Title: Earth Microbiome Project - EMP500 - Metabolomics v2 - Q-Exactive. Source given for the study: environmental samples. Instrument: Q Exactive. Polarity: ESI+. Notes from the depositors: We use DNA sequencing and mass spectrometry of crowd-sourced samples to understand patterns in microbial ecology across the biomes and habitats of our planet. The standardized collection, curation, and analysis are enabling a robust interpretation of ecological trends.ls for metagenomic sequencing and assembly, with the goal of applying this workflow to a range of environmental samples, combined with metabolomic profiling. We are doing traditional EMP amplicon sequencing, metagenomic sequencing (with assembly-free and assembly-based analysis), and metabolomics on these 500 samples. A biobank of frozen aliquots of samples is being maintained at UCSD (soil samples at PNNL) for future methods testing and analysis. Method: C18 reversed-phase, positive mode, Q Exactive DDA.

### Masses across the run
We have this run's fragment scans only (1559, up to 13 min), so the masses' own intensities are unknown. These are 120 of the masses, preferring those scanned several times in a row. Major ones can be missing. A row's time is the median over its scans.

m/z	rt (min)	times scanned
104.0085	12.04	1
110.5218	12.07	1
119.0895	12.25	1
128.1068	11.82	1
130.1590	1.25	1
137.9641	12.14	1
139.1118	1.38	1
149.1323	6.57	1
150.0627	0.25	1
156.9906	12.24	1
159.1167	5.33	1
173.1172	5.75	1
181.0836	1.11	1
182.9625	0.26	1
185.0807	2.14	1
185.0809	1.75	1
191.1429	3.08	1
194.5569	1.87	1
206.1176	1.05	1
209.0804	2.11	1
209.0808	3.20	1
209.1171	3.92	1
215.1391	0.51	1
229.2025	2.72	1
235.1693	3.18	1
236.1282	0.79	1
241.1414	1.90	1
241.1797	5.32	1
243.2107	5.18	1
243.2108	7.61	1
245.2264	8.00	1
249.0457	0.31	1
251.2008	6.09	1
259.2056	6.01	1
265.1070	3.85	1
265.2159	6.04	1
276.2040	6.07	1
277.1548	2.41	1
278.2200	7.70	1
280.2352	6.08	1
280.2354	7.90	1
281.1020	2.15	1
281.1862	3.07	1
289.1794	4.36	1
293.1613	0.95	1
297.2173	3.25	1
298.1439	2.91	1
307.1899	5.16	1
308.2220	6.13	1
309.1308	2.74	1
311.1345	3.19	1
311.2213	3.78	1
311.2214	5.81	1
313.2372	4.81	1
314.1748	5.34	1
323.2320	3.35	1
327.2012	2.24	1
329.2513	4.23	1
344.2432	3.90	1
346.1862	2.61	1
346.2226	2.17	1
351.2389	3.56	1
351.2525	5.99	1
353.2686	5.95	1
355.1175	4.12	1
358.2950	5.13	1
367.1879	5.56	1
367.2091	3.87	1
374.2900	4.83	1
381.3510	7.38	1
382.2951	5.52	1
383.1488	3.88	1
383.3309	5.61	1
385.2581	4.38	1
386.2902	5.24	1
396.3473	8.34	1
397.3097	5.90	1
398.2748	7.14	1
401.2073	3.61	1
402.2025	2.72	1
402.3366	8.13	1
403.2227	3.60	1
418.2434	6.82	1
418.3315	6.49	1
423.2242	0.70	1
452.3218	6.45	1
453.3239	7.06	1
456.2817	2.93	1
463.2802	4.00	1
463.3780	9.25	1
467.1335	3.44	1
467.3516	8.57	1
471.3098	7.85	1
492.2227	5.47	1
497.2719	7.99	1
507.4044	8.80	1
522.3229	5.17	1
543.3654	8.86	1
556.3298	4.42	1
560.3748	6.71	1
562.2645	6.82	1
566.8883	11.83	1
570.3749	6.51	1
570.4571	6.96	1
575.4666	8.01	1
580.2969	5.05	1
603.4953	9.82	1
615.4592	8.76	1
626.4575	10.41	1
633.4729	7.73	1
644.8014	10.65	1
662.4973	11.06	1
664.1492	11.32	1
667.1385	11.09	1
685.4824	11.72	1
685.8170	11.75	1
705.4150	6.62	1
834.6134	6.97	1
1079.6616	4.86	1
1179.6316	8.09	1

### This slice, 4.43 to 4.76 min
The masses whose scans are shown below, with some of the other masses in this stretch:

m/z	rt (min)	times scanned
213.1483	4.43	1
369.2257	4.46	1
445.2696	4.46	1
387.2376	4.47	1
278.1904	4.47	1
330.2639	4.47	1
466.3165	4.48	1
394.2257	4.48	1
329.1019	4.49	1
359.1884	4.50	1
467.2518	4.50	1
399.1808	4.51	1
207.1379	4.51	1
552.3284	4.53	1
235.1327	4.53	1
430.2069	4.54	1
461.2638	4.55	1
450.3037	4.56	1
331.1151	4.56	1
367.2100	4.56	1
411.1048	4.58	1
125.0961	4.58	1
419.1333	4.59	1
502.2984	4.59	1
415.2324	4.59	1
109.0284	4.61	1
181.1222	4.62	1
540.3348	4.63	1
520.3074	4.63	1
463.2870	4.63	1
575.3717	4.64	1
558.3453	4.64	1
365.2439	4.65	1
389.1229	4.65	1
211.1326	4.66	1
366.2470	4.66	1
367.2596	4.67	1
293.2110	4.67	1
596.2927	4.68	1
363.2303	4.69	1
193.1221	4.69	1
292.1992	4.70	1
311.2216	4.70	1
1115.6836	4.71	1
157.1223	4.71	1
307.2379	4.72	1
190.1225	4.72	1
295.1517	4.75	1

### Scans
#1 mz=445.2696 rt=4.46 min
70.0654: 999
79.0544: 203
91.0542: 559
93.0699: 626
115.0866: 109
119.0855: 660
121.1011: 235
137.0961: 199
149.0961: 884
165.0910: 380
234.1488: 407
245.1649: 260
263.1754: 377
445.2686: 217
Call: Ion formula probably C25H37N2O5+. Estimated probability 0.88.
Peak assignments:
- m/z 445.2686 precursor
- m/z 263.1754 C15H23N2O2+ (C10H14O3 lost)
- m/z 245.1649 C15H21N2O+
- m/z 234.1488 C14H20NO2+
- m/z 165.0910 C10H13O2+
- m/z 149.0961 C10H13O+
- m/z 137.0961 C9H13O+
- m/z 121.1011 C9H13+
- m/z 119.0855 C9H11+
- m/z 115.0866 C5H11N2O+
- m/z 93.0699 C7H9+
- m/z 91.0542 C7H7+
- m/z 79.0544 C6H7+
- m/z 70.0654 C4H8N+

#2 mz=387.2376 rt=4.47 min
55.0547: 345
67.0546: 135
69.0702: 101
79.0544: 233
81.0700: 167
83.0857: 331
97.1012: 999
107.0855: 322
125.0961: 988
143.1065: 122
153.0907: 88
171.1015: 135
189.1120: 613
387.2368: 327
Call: Ion formula C20H35O7+; adduct and structure open. Estimated probability 1.00.
Peak assignments:
- m/z 387.2368 precursor
- m/z 189.1120 C9H17O4+ (C11H18O3 lost)
- m/z 171.1015 C9H15O3+
- m/z 153.0907 C9H13O2+
- m/z 143.1065 C8H15O2+
- m/z 125.0961 C8H13O+
- m/z 107.0855 C8H11+
- m/z 97.1012 C7H13+
- m/z 83.0857 C6H11+
- m/z 81.0700 C6H9+
- m/z 79.0544 C6H7+
- m/z 69.0702 C5H9+
- m/z 67.0546 C5H7+
- m/z 55.0547 C4H7+

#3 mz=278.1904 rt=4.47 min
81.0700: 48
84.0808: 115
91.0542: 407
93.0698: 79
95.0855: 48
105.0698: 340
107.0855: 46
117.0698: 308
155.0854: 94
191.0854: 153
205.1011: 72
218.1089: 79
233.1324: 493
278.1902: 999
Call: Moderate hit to Amitriptyline, c1cccc2c1CCc1ccccc1C2=CCCN(C)C; C20H23N as [M+H]+. The formula is firmer than the structure. (Benzenoids / Dibenzocycloheptenes).
Peak assignments:
- m/z 278.1902 precursor
- m/z 233.1324 C18H17+ (C2H7N lost)
- m/z 218.1089 C17H14+•
- m/z 205.1011 C16H13+ (C4H11N lost)
- m/z 191.0854 C15H11+ (C5H13N lost)
- m/z 155.0854 C12H11+ (C8H13N lost)
- m/z 117.0698 C9H9+ (C11H15N lost)
- m/z 105.0698 C8H9+ (C12H15N lost)
- m/z 91.0542 C7H7+ (C13H17N lost)
- m/z 84.0808 C5H10N+ (C15H14 lost)

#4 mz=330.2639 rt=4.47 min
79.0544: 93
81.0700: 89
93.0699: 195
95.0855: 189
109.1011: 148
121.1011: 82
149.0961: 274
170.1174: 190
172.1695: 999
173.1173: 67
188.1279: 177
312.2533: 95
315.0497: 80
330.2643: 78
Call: Ion C18H36NO4+, likely [M+H]+ of C18H35NO4; structure open. Estimated probability 0.82.
Peak assignments:
- m/z 330.2643 precursor
- m/z 312.2533 C18H34NO3+ (H2O lost)
- m/z 188.1279 C9H18NO3+ (C9H18O lost)
- m/z 173.1173 C9H17O3+ (C9H19NO lost)
- m/z 172.1695 C10H22NO+ (C8H14O3 lost)
- m/z 170.1174 C9H16NO2+ (C9H20O2 lost)
- m/z 149.0961 C10H13O+
- m/z 121.1011 C9H13+
- m/z 109.1011 C8H13+
- m/z 95.0855 C7H11+
- m/z 93.0699 C7H9+
- m/z 81.0700 C6H9+
- m/z 79.0544 C6H7+

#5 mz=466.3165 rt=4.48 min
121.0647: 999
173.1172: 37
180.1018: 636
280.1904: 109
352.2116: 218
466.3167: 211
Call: Ion formula probably C26H44NO6+. Estimated probability 0.51.
Peak assignments:
- m/z 466.3167 precursor
- m/z 352.2116 C19H30NO5+ (C7H14O lost)
- m/z 280.1904 C16H26NO3+ (C10H18O3 lost)
- m/z 180.1018 C10H14NO2+
- m/z 121.0647 C8H9O+

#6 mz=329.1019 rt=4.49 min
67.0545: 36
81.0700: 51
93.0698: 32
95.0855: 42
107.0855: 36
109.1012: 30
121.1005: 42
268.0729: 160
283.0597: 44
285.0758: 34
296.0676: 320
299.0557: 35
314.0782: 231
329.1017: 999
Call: Ion C18H17O6+, likely [M+H]+ of C18H16O6; structure open. Estimated probability 1.00.
Peak assignments:
- m/z 329.1017 precursor
- m/z 314.0782 C17H14O6+•
- m/z 299.0557 C16H11O6+ (C2H6 lost)
- m/z 296.0676 C17H12O5+•
- m/z 285.0758 C16H13O5+ (C2H4O lost)
- m/z 283.0597 C16H11O5+ (C2H6O lost)
- m/z 268.0729 C16H12O4+•
- m/z 107.0855 C8H11+
- m/z 95.0855 C7H11+
- m/z 93.0698 C7H9+
- m/z 81.0700 C6H9+
- m/z 67.0545 C5H7+

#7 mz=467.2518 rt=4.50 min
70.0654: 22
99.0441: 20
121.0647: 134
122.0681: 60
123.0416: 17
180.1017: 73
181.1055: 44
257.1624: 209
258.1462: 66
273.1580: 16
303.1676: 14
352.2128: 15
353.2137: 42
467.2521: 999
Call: Ion formula probably C25H36N2NaO5+. Estimated probability 0.52.
Peak assignments:
- m/z 467.2521 precursor
- m/z 352.2128 C19H30NO5+ (C6H6NNa lost)
- m/z 303.1676 C15H24N2NaO3+ (C10H12O2 lost)
- m/z 273.1580 C14H22N2NaO2+ (C11H14O3 lost)
- m/z 258.1462 C14H21NNaO2+
- m/z 257.1624 C14H22N2NaO+
- m/z 180.1017 C10H14NO2+
- m/z 123.0416 C5H8NaO2+
- m/z 121.0647 C8H9O+
- m/z 99.0441 C5H7O2+
- m/z 70.0654 C4H8N+

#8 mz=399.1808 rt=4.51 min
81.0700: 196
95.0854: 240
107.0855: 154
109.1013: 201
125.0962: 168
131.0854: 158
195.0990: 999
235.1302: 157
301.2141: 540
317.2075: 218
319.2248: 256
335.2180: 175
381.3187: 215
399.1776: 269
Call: Ion C18H32NaO6S+, likely [M+Na]+ of C18H32O6S; structure open. Estimated probability 0.89.
Peak assignments:
- m/z 399.1776 precursor
- m/z 319.2248 C18H32NaO3+ (SO3 lost)
- m/z 301.2141 C18H30NaO2+ (H2O4S lost)
- m/z 235.1302 C12H20NaO3+ (C6H12O3S lost)
- m/z 195.0990 C9H16NaO3+
- m/z 131.0854 C10H11+
- m/z 125.0962 C8H13O+
- m/z 109.1013 C8H13+
- m/z 107.0855 C8H11+
- m/z 95.0854 C7H11+
- m/z 81.0700 C6H9+

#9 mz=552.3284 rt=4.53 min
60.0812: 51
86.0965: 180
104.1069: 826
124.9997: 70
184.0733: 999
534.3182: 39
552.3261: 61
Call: Tentatively the lipid LPC 18:2;O2 (C26H50NO9P, [M+H]+). Estimated probability 0.91.
Peak assignments:
- m/z 552.3261 precursor
- m/z 184.0733 C5H15NO4P+
- m/z 124.9997 C2H6O4P+
- m/z 104.1069 C5H14NO+
- m/z 86.0965 C5H12N+
- m/z 60.0812 C3H10N+

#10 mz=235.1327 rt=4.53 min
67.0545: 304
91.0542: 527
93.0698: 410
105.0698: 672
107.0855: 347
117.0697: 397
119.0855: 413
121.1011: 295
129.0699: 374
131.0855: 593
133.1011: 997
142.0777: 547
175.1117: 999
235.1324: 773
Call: Ion formula C14H19O3+; adduct and structure open. Estimated probability 1.00.
Peak assignments:
- m/z 235.1324 precursor
- m/z 175.1117 C12H15O+ (C2H4O2 lost)
- m/z 142.0777 C11H10+•
- m/z 133.1011 C10H13+ (C4H6O3 lost)
- m/z 131.0855 C10H11+ (C4H8O3 lost)
- m/z 129.0699 C10H9+ (C4H10O3 lost)
- m/z 121.1011 C9H13+ (C5H6O3 lost)
- m/z 119.0855 C9H11+ (C5H8O3 lost)
- m/z 117.0697 C9H9+ (C5H10O3 lost)
- m/z 107.0855 C8H11+ (C6H8O3 lost)
- m/z 105.0698 C8H9+ (C6H10O3 lost)
- m/z 93.0698 C7H9+ (C7H10O3 lost)
- m/z 91.0542 C7H7+ (C7H12O3 lost)
- m/z 67.0545 C5H7+ (C9H12O3 lost)

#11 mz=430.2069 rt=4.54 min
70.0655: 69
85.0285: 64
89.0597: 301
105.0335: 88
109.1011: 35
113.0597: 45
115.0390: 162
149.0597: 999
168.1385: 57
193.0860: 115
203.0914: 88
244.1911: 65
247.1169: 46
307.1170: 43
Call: Ion C20H32NO9+, likely [M+NH4]+ of C20H28O9; structure open. Estimated probability 0.92. Likely class: Benzene and substituted derivatives.
Ranked candidates for C20H28O9 [M+NH4]+:
- O=C(CCCC(=O)OCCOCCOC(=O)c1ccccc1)OCCOCCO (in silico), p=11%
- none of these, p=89%
Peak assignments:
- m/z 247.1169 C11H19O6+ (C9H13NO3 lost)
- m/z 244.1911 C13H26NO3+ (C7H6O6 lost)
- m/z 203.0914 C9H15O5+
- m/z 193.0860 C11H13O3+
- m/z 168.1385 C10H18NO+
- m/z 149.0597 C9H9O2+
- m/z 115.0390 C5H7O3+
- m/z 113.0597 C6H9O2+
- m/z 105.0335 C7H5O+
- m/z 89.0597 C4H9O2+
- m/z 85.0285 C4H5O2+

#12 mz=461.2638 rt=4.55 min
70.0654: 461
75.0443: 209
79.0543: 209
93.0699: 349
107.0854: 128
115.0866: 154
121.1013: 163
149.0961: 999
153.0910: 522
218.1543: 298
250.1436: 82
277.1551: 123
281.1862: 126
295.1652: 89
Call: Tentative formulas, best first: C25H37N2O6+, score 0.60. If right, neutral C25H36N2O6, [M+H]+. Assuming C25H37N2O6+: fragments: 295.1652 C15H23N2O4+, 281.1862 C15H25N2O3+, 277.1551 C15H21N2O3+, 250.1436 C14H20NO3+, 218.1543 C14H20NO+, 153.0910 C9H13O2+, 149.0961 C10H13O+, 121.1013 C9H13+, 115.0866 C5H11N2O+, 107.0854 C8H11+, 93.0699 C7H9+, 79.0543 C6H7+, 75.0443 C3H7O2+, 70.0654 C4H8N+.

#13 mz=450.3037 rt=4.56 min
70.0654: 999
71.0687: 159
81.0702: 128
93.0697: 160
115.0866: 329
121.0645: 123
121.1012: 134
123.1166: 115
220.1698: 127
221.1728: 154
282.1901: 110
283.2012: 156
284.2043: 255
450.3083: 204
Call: Tentative formulas, best first: C18H40N7O6+, score 0.39. By mass alone: 123.1166 C9H15+, 121.1012 C9H13+, 121.0645 C8H9O+, 115.0866 C5H11N2O+, 93.0697 C7H9+, 81.0702 C6H9+, 70.0654 C4H8N+. Often a marker: 70.0654 (proline immonium); isomers are possible.

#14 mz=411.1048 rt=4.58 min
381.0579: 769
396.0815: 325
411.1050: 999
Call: Ion C20H20NaO8+, likely [M+Na]+ of C20H20O8; structure open. Estimated probability 0.93.
Peak assignments:
- m/z 411.1050 precursor
- m/z 396.0815 C19H17NaO8+•
- m/z 381.0579 C18H14NaO8+ (C2H6 lost)

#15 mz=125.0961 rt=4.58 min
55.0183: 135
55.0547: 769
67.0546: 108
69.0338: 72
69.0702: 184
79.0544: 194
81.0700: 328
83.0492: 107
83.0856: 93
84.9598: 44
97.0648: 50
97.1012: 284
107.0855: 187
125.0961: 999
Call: Ion formula C8H13O+; adduct and structure open. Possibly formed in the source. Estimated probability 1.00.
Peak assignments:
- m/z 125.0961 precursor
- m/z 107.0855 C8H11+ (H2O lost)
- m/z 97.1012 C7H13+ (CO lost)
- m/z 97.0648 C6H9O+ (C2H4 lost)
- m/z 83.0856 C6H11+ (C2H2O lost)
- m/z 83.0492 C5H7O+ (C3H6 lost)
- m/z 81.0700 C6H9+ (C2H4O lost)
- m/z 79.0544 C6H7+ (C2H6O lost)
- m/z 69.0702 C5H9+ (C3H4O lost)
- m/z 69.0338 C4H5O+ (C4H8 lost)
- m/z 67.0546 C5H7+ (C3H6O lost)
- m/z 55.0547 C4H7+ (C4H6O lost)
- m/z 55.0183 C3H3O+ (C5H10 lost)

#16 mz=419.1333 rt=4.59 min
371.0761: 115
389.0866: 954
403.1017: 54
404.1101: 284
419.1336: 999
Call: [M+H]+ of C21H22O9; a weak lead is 7-Hydroxy-3,3',4',5,6,8-hexamethoxyflavone, COc1ccc(-c2oc3c(OC)c(O)c(OC)c(OC)c3c(=O)c2OC)cc1OC or something close to it. Estimated probability 0.52. Likely class: Flavonoids.
Peak assignments:
- m/z 419.1336 precursor
- m/z 404.1101 C20H20O9+•
- m/z 403.1017 C20H19O9+ (CH4 lost)
- m/z 389.0866 C19H17O9+ (C2H6 lost)
- m/z 371.0761 C19H15O8+

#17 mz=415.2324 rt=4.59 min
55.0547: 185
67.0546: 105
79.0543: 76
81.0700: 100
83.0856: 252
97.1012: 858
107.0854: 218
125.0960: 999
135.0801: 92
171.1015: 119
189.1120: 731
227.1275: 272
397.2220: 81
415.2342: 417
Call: Ion formula C21H35O8+; adduct and structure open. Estimated probability 0.94.
Peak assignments:
- m/z 415.2342 precursor
- m/z 397.2220 C21H33O7+ (H2O lost)
- m/z 227.1275 C12H19O4+ (C9H16O4 lost)
- m/z 189.1120 C9H17O4+
- m/z 171.1015 C9H15O3+
- m/z 135.0801 C9H11O+
- m/z 125.0960 C8H13O+
- m/z 107.0854 C8H11+
- m/z 97.1012 C7H13+
- m/z 83.0856 C6H11+
- m/z 81.0700 C6H9+
- m/z 79.0543 C6H7+
- m/z 67.0546 C5H7+
- m/z 55.0547 C4H7+

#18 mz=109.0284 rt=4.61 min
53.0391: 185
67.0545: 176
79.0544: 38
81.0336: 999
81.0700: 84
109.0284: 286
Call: Ion formula C6H5O2+; adduct and structure open. Estimated probability 1.00.
Ranked candidates:
- 1,4-benzoquinone, O=C1C=CC(=O)C=C1 as [M+H]+, p=27%
- 5-Hydroxymethyl-2-furancarboxaldehyde, O=Cc1ccc(CO)o1 as [M+H-H2O]+, p=10%
- 1,2-Benzoquinone, O=C1C=CC=CC1=O as [M+H]+, p=6%
- none of these, p=57%
Peak assignments:
- m/z 109.0284 precursor
- m/z 81.0336 C5H5O+ (CO lost)
- m/z 53.0391 C4H5+ (C2O2 lost)

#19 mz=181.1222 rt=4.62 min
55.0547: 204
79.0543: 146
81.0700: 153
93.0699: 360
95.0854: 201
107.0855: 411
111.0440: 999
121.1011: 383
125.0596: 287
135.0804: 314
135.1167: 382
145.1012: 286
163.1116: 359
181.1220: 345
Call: Ion C11H17O2+, likely [M+H]+ of C11H16O2; structure open. Estimated probability 0.84.
Peak assignments:
- m/z 181.1220 precursor
- m/z 163.1116 C11H15O+ (H2O lost)
- m/z 145.1012 C11H13+ (2 H2O lost)
- m/z 135.1167 C10H15+ (CH2O2 lost)
- m/z 135.0804 C9H11O+ (C2H6O lost)
- m/z 125.0596 C7H9O2+ (C4H8 lost)
- m/z 121.1011 C9H13+ (C2H4O2 lost)
- m/z 111.0440 C6H7O2+ (C5H10 lost)
- m/z 107.0855 C8H11+ (C3H6O2 lost)
- m/z 95.0854 C7H11+ (C4H6O2 lost)
- m/z 93.0699 C7H9+ (C4H8O2 lost)
- m/z 81.0700 C6H9+ (C5H8O2 lost)
- m/z 79.0543 C6H7+ (C5H10O2 lost)
- m/z 55.0547 C4H7+ (C7H10O2 lost)

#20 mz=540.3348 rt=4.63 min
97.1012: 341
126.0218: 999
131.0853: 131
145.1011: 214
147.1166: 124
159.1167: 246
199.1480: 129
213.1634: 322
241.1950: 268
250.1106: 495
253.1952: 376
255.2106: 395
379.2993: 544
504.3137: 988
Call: Ion formula C29H50NO6S+; adduct and structure open. Estimated probability 0.99. Likely class: Steroids and steroid derivatives.
Peak assignments:
- m/z 504.3137 C29H46NO4S+ (2 H2O lost)
- m/z 379.2993 C27H39O+
- m/z 255.2106 C19H27+
- m/z 253.1952 C19H25+
- m/z 250.1106 C10H20NO4S+
- m/z 241.1950 C18H25+
- m/z 213.1634 C16H21+
- m/z 199.1480 C15H19+
- m/z 159.1167 C12H15+
- m/z 147.1166 C11H15+
- m/z 145.1011 C11H13+
- m/z 131.0853 C10H11+
- m/z 126.0218 C2H8NO3S+
- m/z 97.1012 C7H13+

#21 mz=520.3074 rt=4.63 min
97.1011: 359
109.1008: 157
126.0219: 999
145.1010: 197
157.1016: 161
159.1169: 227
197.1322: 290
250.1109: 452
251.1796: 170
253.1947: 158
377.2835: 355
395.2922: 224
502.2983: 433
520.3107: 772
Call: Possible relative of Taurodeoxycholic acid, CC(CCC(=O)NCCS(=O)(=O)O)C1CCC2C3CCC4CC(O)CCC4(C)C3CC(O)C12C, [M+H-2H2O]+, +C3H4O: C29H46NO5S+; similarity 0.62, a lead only. By mass alone: 159.1169 C12H15+, 157.1016 C12H13+, 145.1010 C11H13+, 109.1008 C8H13+, 97.1011 C7H13+.

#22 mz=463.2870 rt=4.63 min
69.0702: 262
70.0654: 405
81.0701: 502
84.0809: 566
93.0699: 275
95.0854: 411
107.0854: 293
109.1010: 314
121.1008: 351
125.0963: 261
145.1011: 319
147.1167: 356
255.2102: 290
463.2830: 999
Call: By mass alone: 147.1167 C11H15+, 145.1011 C11H13+, 125.0963 C8H13O+, 121.1008 C9H13+, 109.1010 C8H13+, 107.0854 C8H11+, 95.0854 C7H11+, 93.0699 C7H9+, 84.0809 C5H10N+, 81.0701 C6H9+, 70.0654 C4H8N+, 69.0702 C5H9+. Often a marker: 84.0809 (lysine or pipecolate immonium), 70.0654 (proline immonium); isomers are possible.

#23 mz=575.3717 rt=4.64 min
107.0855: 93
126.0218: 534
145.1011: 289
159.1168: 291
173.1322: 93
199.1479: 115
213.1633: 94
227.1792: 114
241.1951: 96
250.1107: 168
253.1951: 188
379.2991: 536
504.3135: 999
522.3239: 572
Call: [M+NH4]+ of C29H51NO7S; a weak lead is CC(CCCC(C)C1CCC2C3C(O)CC4CC(O)CCC4(C)C3CC(O)C12C)C(=O)NCCS(=O)(=O)O or something close to it. Estimated probability 0.52. Likely class: Steroids and steroid derivatives.
Ranked candidates for C29H51NO7S [M+NH4]+:
- CC(CCCC(C)C1CCC2C3C(O)CC4CC(O)CCC4(C)C3CC(O)C12C)C(=O)NCCS(=O)(=O)O, p=27%
- CC(CCCC(C)C1CCC2C3C(O)CC4CC(O)CC(O)C4(C)C3CCC12C)C(=O)NCCS(=O)(=O)O, p=3%
- none of these, p=70%
Peak assignments:
- m/z 522.3239 C29H48NO5S+ (2 H2O + NH3 lost)
- m/z 504.3135 C29H46NO4S+
- m/z 253.1951 C19H25+
- m/z 250.1107 C10H20NO4S+
- m/z 241.1951 C18H25+
- m/z 227.1792 C17H23+
- m/z 213.1633 C16H21+
- m/z 199.1479 C15H19+
- m/z 173.1322 C13H17+
- m/z 159.1168 C12H15+
- m/z 145.1011 C11H13+
- m/z 126.0218 C2H8NO3S+
- m/z 107.0855 C8H11+

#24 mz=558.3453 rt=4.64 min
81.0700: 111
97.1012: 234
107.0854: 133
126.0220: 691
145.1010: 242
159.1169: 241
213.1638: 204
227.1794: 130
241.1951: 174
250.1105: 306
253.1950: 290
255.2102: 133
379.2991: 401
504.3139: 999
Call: Elutes with scan 23, and together they fit one molecule, C29H51NO7S, as [M+NH4]+ there and [M+H]+ here. So this ion is probably C29H52NO7S+.
Peak assignments:
- m/z 504.3139 C29H46NO4S+ (3 H2O lost)
- m/z 379.2991 C27H39O+
- m/z 255.2102 C19H27+
- m/z 253.1950 C19H25+
- m/z 250.1105 C10H20NO4S+
- m/z 241.1951 C18H25+
- m/z 227.1794 C17H23+
- m/z 213.1638 C16H21+
- m/z 159.1169 C12H15+
- m/z 145.1010 C11H13+
- m/z 126.0220 C2H8NO3S+
- m/z 107.0854 C8H11+
- m/z 81.0700 C6H9+

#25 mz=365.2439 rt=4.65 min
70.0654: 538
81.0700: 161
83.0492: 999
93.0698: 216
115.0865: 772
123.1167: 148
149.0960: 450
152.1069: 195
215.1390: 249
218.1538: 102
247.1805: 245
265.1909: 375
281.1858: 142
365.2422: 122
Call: Ion formula probably C20H33N2O4+. Estimated probability 0.74.
Peak assignments:
- m/z 365.2422 precursor
- m/z 281.1858 C15H25N2O3+ (C5H8O lost)
- m/z 265.1909 C15H25N2O2+ (C5H8O2 lost)
- m/z 247.1805 C15H23N2O+ (C5H10O3 lost)
- m/z 218.1538 C14H20NO+ (C6H13NO3 lost)
- m/z 215.1390 C10H19N2O3+ (C10H14O lost)
- m/z 152.1069 C9H14NO+
- m/z 149.0960 C10H13O+
- m/z 123.1167 C9H15+
- m/z 115.0865 C5H11N2O+
- m/z 93.0698 C7H9+
- m/z 83.0492 C5H7O+
- m/z 81.0700 C6H9+
- m/z 70.0654 C4H8N+

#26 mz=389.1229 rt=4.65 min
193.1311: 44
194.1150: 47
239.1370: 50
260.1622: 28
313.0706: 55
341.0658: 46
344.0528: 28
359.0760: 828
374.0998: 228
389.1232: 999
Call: Appears at about the same time as scan 14, and together they fit one molecule, C20H20O8, as [M+Na]+ there and [M+H]+ here. That would make the ion C20H21O8+.
Peak assignments:
- m/z 389.1232 precursor
- m/z 374.0998 C19H18O8+•
- m/z 359.0760 C18H15O8+ (C2H6 lost)
- m/z 341.0658 C18H13O7+
- m/z 313.0706 C17H13O6+ (C3H8O2 lost)

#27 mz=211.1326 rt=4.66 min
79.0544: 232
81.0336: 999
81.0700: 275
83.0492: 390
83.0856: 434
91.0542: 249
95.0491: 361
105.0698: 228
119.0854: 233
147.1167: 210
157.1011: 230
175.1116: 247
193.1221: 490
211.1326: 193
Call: Ion formula C12H19O3+; adduct and structure open. Estimated probability 1.00.
Peak assignments:
- m/z 211.1326 precursor
- m/z 193.1221 C12H17O2+ (H2O lost)
- m/z 175.1116 C12H15O+ (2 H2O lost)
- m/z 157.1011 C12H13+ (3 H2O lost)
- m/z 147.1167 C11H15+ (CH2O2 + H2O lost)
- m/z 119.0854 C9H11+ (C3H8O3 lost)
- m/z 105.0698 C8H9+ (C4H10O3 lost)
- m/z 95.0491 C6H7O+ (C6H12O2 lost)
- m/z 91.0542 C7H7+ (C5H12O3 lost)
- m/z 83.0856 C6H11+ (C6H8O3 lost)
- m/z 83.0492 C5H7O+ (C7H12O2 lost)
- m/z 81.0700 C6H9+ (C6H10O3 lost)
- m/z 81.0336 C5H5O+ (C7H14O2 lost)
- m/z 79.0544 C6H7+ (C6H12O3 lost)

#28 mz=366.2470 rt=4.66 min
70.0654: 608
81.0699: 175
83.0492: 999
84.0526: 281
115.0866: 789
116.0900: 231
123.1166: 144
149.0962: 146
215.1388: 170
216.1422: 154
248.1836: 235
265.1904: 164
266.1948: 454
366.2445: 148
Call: Ion formula probably C20H33N2O4+. What was isolated is the M+1 isotope of that ion. Estimated probability 0.72.

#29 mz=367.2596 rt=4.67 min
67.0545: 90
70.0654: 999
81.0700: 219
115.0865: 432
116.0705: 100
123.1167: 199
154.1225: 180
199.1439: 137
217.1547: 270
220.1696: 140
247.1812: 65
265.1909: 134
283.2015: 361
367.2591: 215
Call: Ion formula probably C20H35N2O4+. Estimated probability 0.69.
Peak assignments:
- m/z 367.2591 precursor
- m/z 283.2015 C15H27N2O3+ (C5H8O lost)
- m/z 265.1909 C15H25N2O2+ (C5H10O2 lost)
- m/z 247.1812 C15H23N2O+ (C5H12O3 lost)
- m/z 220.1696 C14H22NO+ (C6H13NO3 lost)
- m/z 217.1547 C10H21N2O3+ (C10H14O lost)
- m/z 199.1439 C10H19N2O2+ (C10H16O2 lost)
- m/z 154.1225 C9H16NO+
- m/z 123.1167 C9H15+
- m/z 116.0705 C5H10NO2+
- m/z 115.0865 C5H11N2O+
- m/z 81.0700 C6H9+
- m/z 70.0654 C4H8N+
- m/z 67.0545 C5H7+

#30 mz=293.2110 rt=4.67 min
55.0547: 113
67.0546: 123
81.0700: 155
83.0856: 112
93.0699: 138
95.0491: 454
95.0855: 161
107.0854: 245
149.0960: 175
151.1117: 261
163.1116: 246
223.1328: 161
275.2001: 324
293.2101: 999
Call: Ion formula C18H29O3+; adduct and structure open. Estimated probability 1.00.
Peak assignments:
- m/z 293.2101 precursor
- m/z 275.2001 C18H27O2+ (H2O lost)
- m/z 223.1328 C13H19O3+ (C5H10 lost)
- m/z 163.1116 C11H15O+ (C7H14O2 lost)
- m/z 151.1117 C10H15O+ (C8H14O2 lost)
- m/z 149.0960 C10H13O+ (C8H16O2 lost)
- m/z 107.0854 C8H11+ (C10H18O3 lost)
- m/z 95.0855 C7H11+ (C11H18O3 lost)
- m/z 95.0491 C6H7O+ (C12H22O2 lost)
- m/z 93.0699 C7H9+
- m/z 83.0856 C6H11+
- m/z 81.0700 C6H9+
- m/z 67.0546 C5H7+
- m/z 55.0547 C4H7+

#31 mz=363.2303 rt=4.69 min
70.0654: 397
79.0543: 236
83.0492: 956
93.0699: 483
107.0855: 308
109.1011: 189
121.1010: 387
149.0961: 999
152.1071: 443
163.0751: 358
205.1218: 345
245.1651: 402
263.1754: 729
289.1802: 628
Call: By mass alone: 152.1071 C9H14NO+, 149.0961 C10H13O+, 121.1010 C9H13+, 109.1011 C8H13+, 107.0855 C8H11+, 93.0699 C7H9+, 83.0492 C5H7O+, 79.0543 C6H7+, 70.0654 C4H8N+. Often a marker: 70.0654 (proline immonium); isomers are possible.

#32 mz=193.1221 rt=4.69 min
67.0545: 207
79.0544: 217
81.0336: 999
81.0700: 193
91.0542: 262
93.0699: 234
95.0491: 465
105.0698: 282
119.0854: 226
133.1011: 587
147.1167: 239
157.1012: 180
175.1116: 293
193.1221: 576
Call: Ion formula C12H17O2+; adduct and structure open. Estimated probability 1.00.
Peak assignments:
- m/z 193.1221 precursor
- m/z 175.1116 C12H15O+ (H2O lost)
- m/z 157.1012 C12H13+ (2 H2O lost)
- m/z 147.1167 C11H15+ (CH2O2 lost)
- m/z 133.1011 C10H13+ (C2H4O2 lost)
- m/z 119.0854 C9H11+ (C3H6O2 lost)
- m/z 105.0698 C8H9+ (C4H8O2 lost)
- m/z 95.0491 C6H7O+ (C6H10O lost)
- m/z 93.0699 C7H9+ (C5H8O2 lost)
- m/z 91.0542 C7H7+ (C5H10O2 lost)
- m/z 81.0700 C6H9+ (C6H8O2 lost)
- m/z 81.0336 C5H5O+ (C7H12O lost)
- m/z 79.0544 C6H7+ (C6H10O2 lost)
- m/z 67.0545 C5H7+ (C7H10O2 lost)

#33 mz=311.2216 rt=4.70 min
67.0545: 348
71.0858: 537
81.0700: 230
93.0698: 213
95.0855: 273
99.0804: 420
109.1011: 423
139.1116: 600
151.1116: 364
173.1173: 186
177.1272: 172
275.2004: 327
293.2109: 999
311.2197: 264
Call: Ion formula C18H31O4+; adduct and structure open. Estimated probability 1.00.
Peak assignments:
- m/z 311.2197 precursor
- m/z 293.2109 C18H29O3+ (H2O lost)
- m/z 275.2004 C18H27O2+ (2 H2O lost)
- m/z 177.1272 C12H17O+ (C6H14O3 lost)
- m/z 173.1173 C9H17O3+ (C9H14O lost)
- m/z 151.1116 C10H15O+ (C8H16O3 lost)
- m/z 139.1116 C9H15O+ (C9H16O3 lost)
- m/z 109.1011 C8H13+
- m/z 99.0804 C6H11O+
- m/z 95.0855 C7H11+
- m/z 93.0698 C7H9+
- m/z 81.0700 C6H9+
- m/z 71.0858 C5H11+
- m/z 67.0545 C5H7+

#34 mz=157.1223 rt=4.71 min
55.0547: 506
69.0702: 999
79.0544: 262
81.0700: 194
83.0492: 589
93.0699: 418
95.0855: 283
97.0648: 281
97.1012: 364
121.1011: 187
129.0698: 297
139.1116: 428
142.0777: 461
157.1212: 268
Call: Ion C9H17O2+, likely [M+H]+ of C9H16O2; structure open. Estimated probability 0.80.
Ranked candidates for C9H16O2 [M+H]+:
- Delta-nonalactone, CCCCC1CCCC(=O)O1, p=8%
- Allyl hexanoate, C=CCOC(=O)CCCCC, p=4%
- none of these, p=88%
Peak assignments:
- m/z 157.1212 precursor
- m/z 139.1116 C9H15O+ (H2O lost)
- m/z 121.1011 C9H13+ (2 H2O lost)
- m/z 97.1012 C7H13+ (C2H4O2 lost)
- m/z 97.0648 C6H9O+ (C3H8O lost)
- m/z 95.0855 C7H11+ (C2H6O2 lost)
- m/z 93.0699 C7H9+
- m/z 83.0492 C5H7O+ (C4H10O lost)
- m/z 81.0700 C6H9+ (C3H8O2 lost)
- m/z 79.0544 C6H7+
- m/z 69.0702 C5H9+ (C4H8O2 lost)
- m/z 55.0547 C4H7+ (C5H10O2 lost)

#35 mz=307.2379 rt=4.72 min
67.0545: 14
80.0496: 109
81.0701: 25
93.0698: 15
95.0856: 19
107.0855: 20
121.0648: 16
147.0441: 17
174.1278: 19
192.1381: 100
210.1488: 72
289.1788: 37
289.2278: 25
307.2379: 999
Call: Ion formula C18H31N2O2+; adduct and structure open. Estimated probability 0.93.
Peak assignments:
- m/z 307.2379 precursor
- m/z 289.2278 C18H29N2O+ (H2O lost)
- m/z 210.1488 C12H20NO2+ (C6H11N lost)
- m/z 192.1381 C12H18NO+ (C6H13NO lost)
- m/z 174.1278 C12H16N+ (C6H15NO2 lost)
- m/z 147.0441 C9H7O2+
- m/z 121.0648 C8H9O+ (C10H22N2O lost)
- m/z 107.0855 C8H11+
- m/z 95.0856 C7H11+
- m/z 93.0698 C7H9+
- m/z 81.0701 C6H9+
- m/z 80.0496 C5H6N+
- m/z 67.0545 C5H7+

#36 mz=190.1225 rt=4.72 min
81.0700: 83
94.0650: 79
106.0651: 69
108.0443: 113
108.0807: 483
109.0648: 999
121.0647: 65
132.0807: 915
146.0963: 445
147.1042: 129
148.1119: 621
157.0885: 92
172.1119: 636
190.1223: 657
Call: Ion C12H16NO+, likely [M+H]+ of C12H15NO; structure open. Estimated probability 0.86.
Peak assignments:
- m/z 190.1223 precursor
- m/z 172.1119 C12H14N+ (H2O lost)
- m/z 148.1119 C10H14N+ (C2H2O lost)
- m/z 147.1042 C10H13N+•
- m/z 146.0963 C10H12N+ (C2H4O lost)
- m/z 132.0807 C9H10N+ (C3H6O lost)
- m/z 121.0647 C8H9O+ (C4H7N lost)
- m/z 109.0648 C7H9O+ (C5H7N lost)
- m/z 108.0807 C7H10N+ (C5H6O lost)
- m/z 108.0443 C6H6NO+ (C6H10 lost)
- m/z 106.0651 C7H8N+ (C5H8O lost)
- m/z 94.0650 C6H8N+ (C6H8O lost)
- m/z 81.0700 C6H9+ (C6H7NO lost)

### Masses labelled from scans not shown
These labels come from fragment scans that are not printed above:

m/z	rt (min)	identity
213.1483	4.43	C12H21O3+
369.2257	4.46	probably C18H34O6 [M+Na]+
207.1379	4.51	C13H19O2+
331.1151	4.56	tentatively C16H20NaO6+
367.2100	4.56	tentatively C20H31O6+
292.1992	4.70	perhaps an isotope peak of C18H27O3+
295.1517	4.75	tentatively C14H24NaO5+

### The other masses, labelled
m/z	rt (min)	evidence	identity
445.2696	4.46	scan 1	tentatively C25H37N2O5+
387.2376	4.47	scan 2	C20H35O7+
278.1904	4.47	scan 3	tentatively Amitriptyline or an isomer, C20H23N [M+H]+
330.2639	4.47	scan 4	probably C18H35NO4 [M+H]+
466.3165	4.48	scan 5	tentatively C26H44NO6+
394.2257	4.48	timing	probably [M+NH4]+ of the molecule that gives 399.1808 (C18H32O6S)
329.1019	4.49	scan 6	probably C18H16O6 [M+H]+
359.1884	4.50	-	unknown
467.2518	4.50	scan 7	tentatively C25H36N2NaO5+
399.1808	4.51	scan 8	probably C18H32O6S [M+Na]+
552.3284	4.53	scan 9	tentatively LPC 18:2;O2, C26H50NO9P [M+H]+
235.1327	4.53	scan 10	C14H19O3+
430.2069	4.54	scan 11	probably C20H28O9 [M+NH4]+
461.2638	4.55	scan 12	unknown
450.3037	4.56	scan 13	unknown
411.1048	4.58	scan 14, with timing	probably [M+Na]+ of the molecule that gives 389.1229 (C20H20O8)
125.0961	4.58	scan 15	C8H13O+
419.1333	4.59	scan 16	tentatively 7-Hydroxy-3,3',4',5,6,8-hexamethoxyflavone or an isomer, C21H22O9 [M+H]+
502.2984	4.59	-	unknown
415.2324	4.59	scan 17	C21H35O8+
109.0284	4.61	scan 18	C6H5O2+
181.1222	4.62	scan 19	probably C11H16O2 [M+H]+
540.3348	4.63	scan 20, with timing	probably [M+H-H2O]+ of the molecule that gives 575.3717 (C29H51NO7S)
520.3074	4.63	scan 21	unknown
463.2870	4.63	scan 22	unknown
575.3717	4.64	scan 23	tentatively CC(CCCC(C)C1CCC2C3C(O)CC4CC(O)CCC4(C)C3CC(O)C12C)C(=O)NCCS(=O)(=O)O or an isomer, C29H51NO7S [M+NH4]+
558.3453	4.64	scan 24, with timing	probably [M+H]+ of the molecule that gives 575.3717 (C29H51NO7S)
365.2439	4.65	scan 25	tentatively C20H33N2O4+
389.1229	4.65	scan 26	probably C20H20O8 [M+H]+
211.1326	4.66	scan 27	C12H19O3+
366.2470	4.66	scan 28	perhaps an isotope peak of C20H33N2O4+
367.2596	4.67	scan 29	tentatively C20H35N2O4+
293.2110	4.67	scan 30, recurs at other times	C18H29O3+ (perhaps background, or a peak's tail)
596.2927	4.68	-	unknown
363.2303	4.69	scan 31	unknown
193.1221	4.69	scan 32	C12H17O2+
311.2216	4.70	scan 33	C18H31O4+
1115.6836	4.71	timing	probably [2M+H]+ of the molecule that gives 575.3717 (C29H51NO7S)
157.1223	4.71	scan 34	probably C9H16O2 [M+H]+
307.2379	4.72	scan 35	C18H31N2O2+
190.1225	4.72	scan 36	probably C12H15NO [M+H]+

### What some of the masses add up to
- At 4.51 min, 2 masses probably come from one molecule, C18H32O6S: 399.1808 [M+Na]+ and 394.2257 [M+NH4]+.
- At 4.64 min, 4 masses probably come from one molecule, tentatively CC(CCCC(C)C1CCC2C3C(O)CC4CC(O)CCC4(C)C3CC(O)C12C)C(=O)NCCS(=O)(=O)O or an isomer (C29H51NO7S): 575.3717 [M+NH4]+, 558.3453 [M+H]+, 540.3348 [M+H-H2O]+ and 1115.6836 [2M+H]+.
- At 4.65 min, 2 masses probably come from one molecule, C20H20O8: 389.1229 [M+H]+ and 411.1048 [M+Na]+.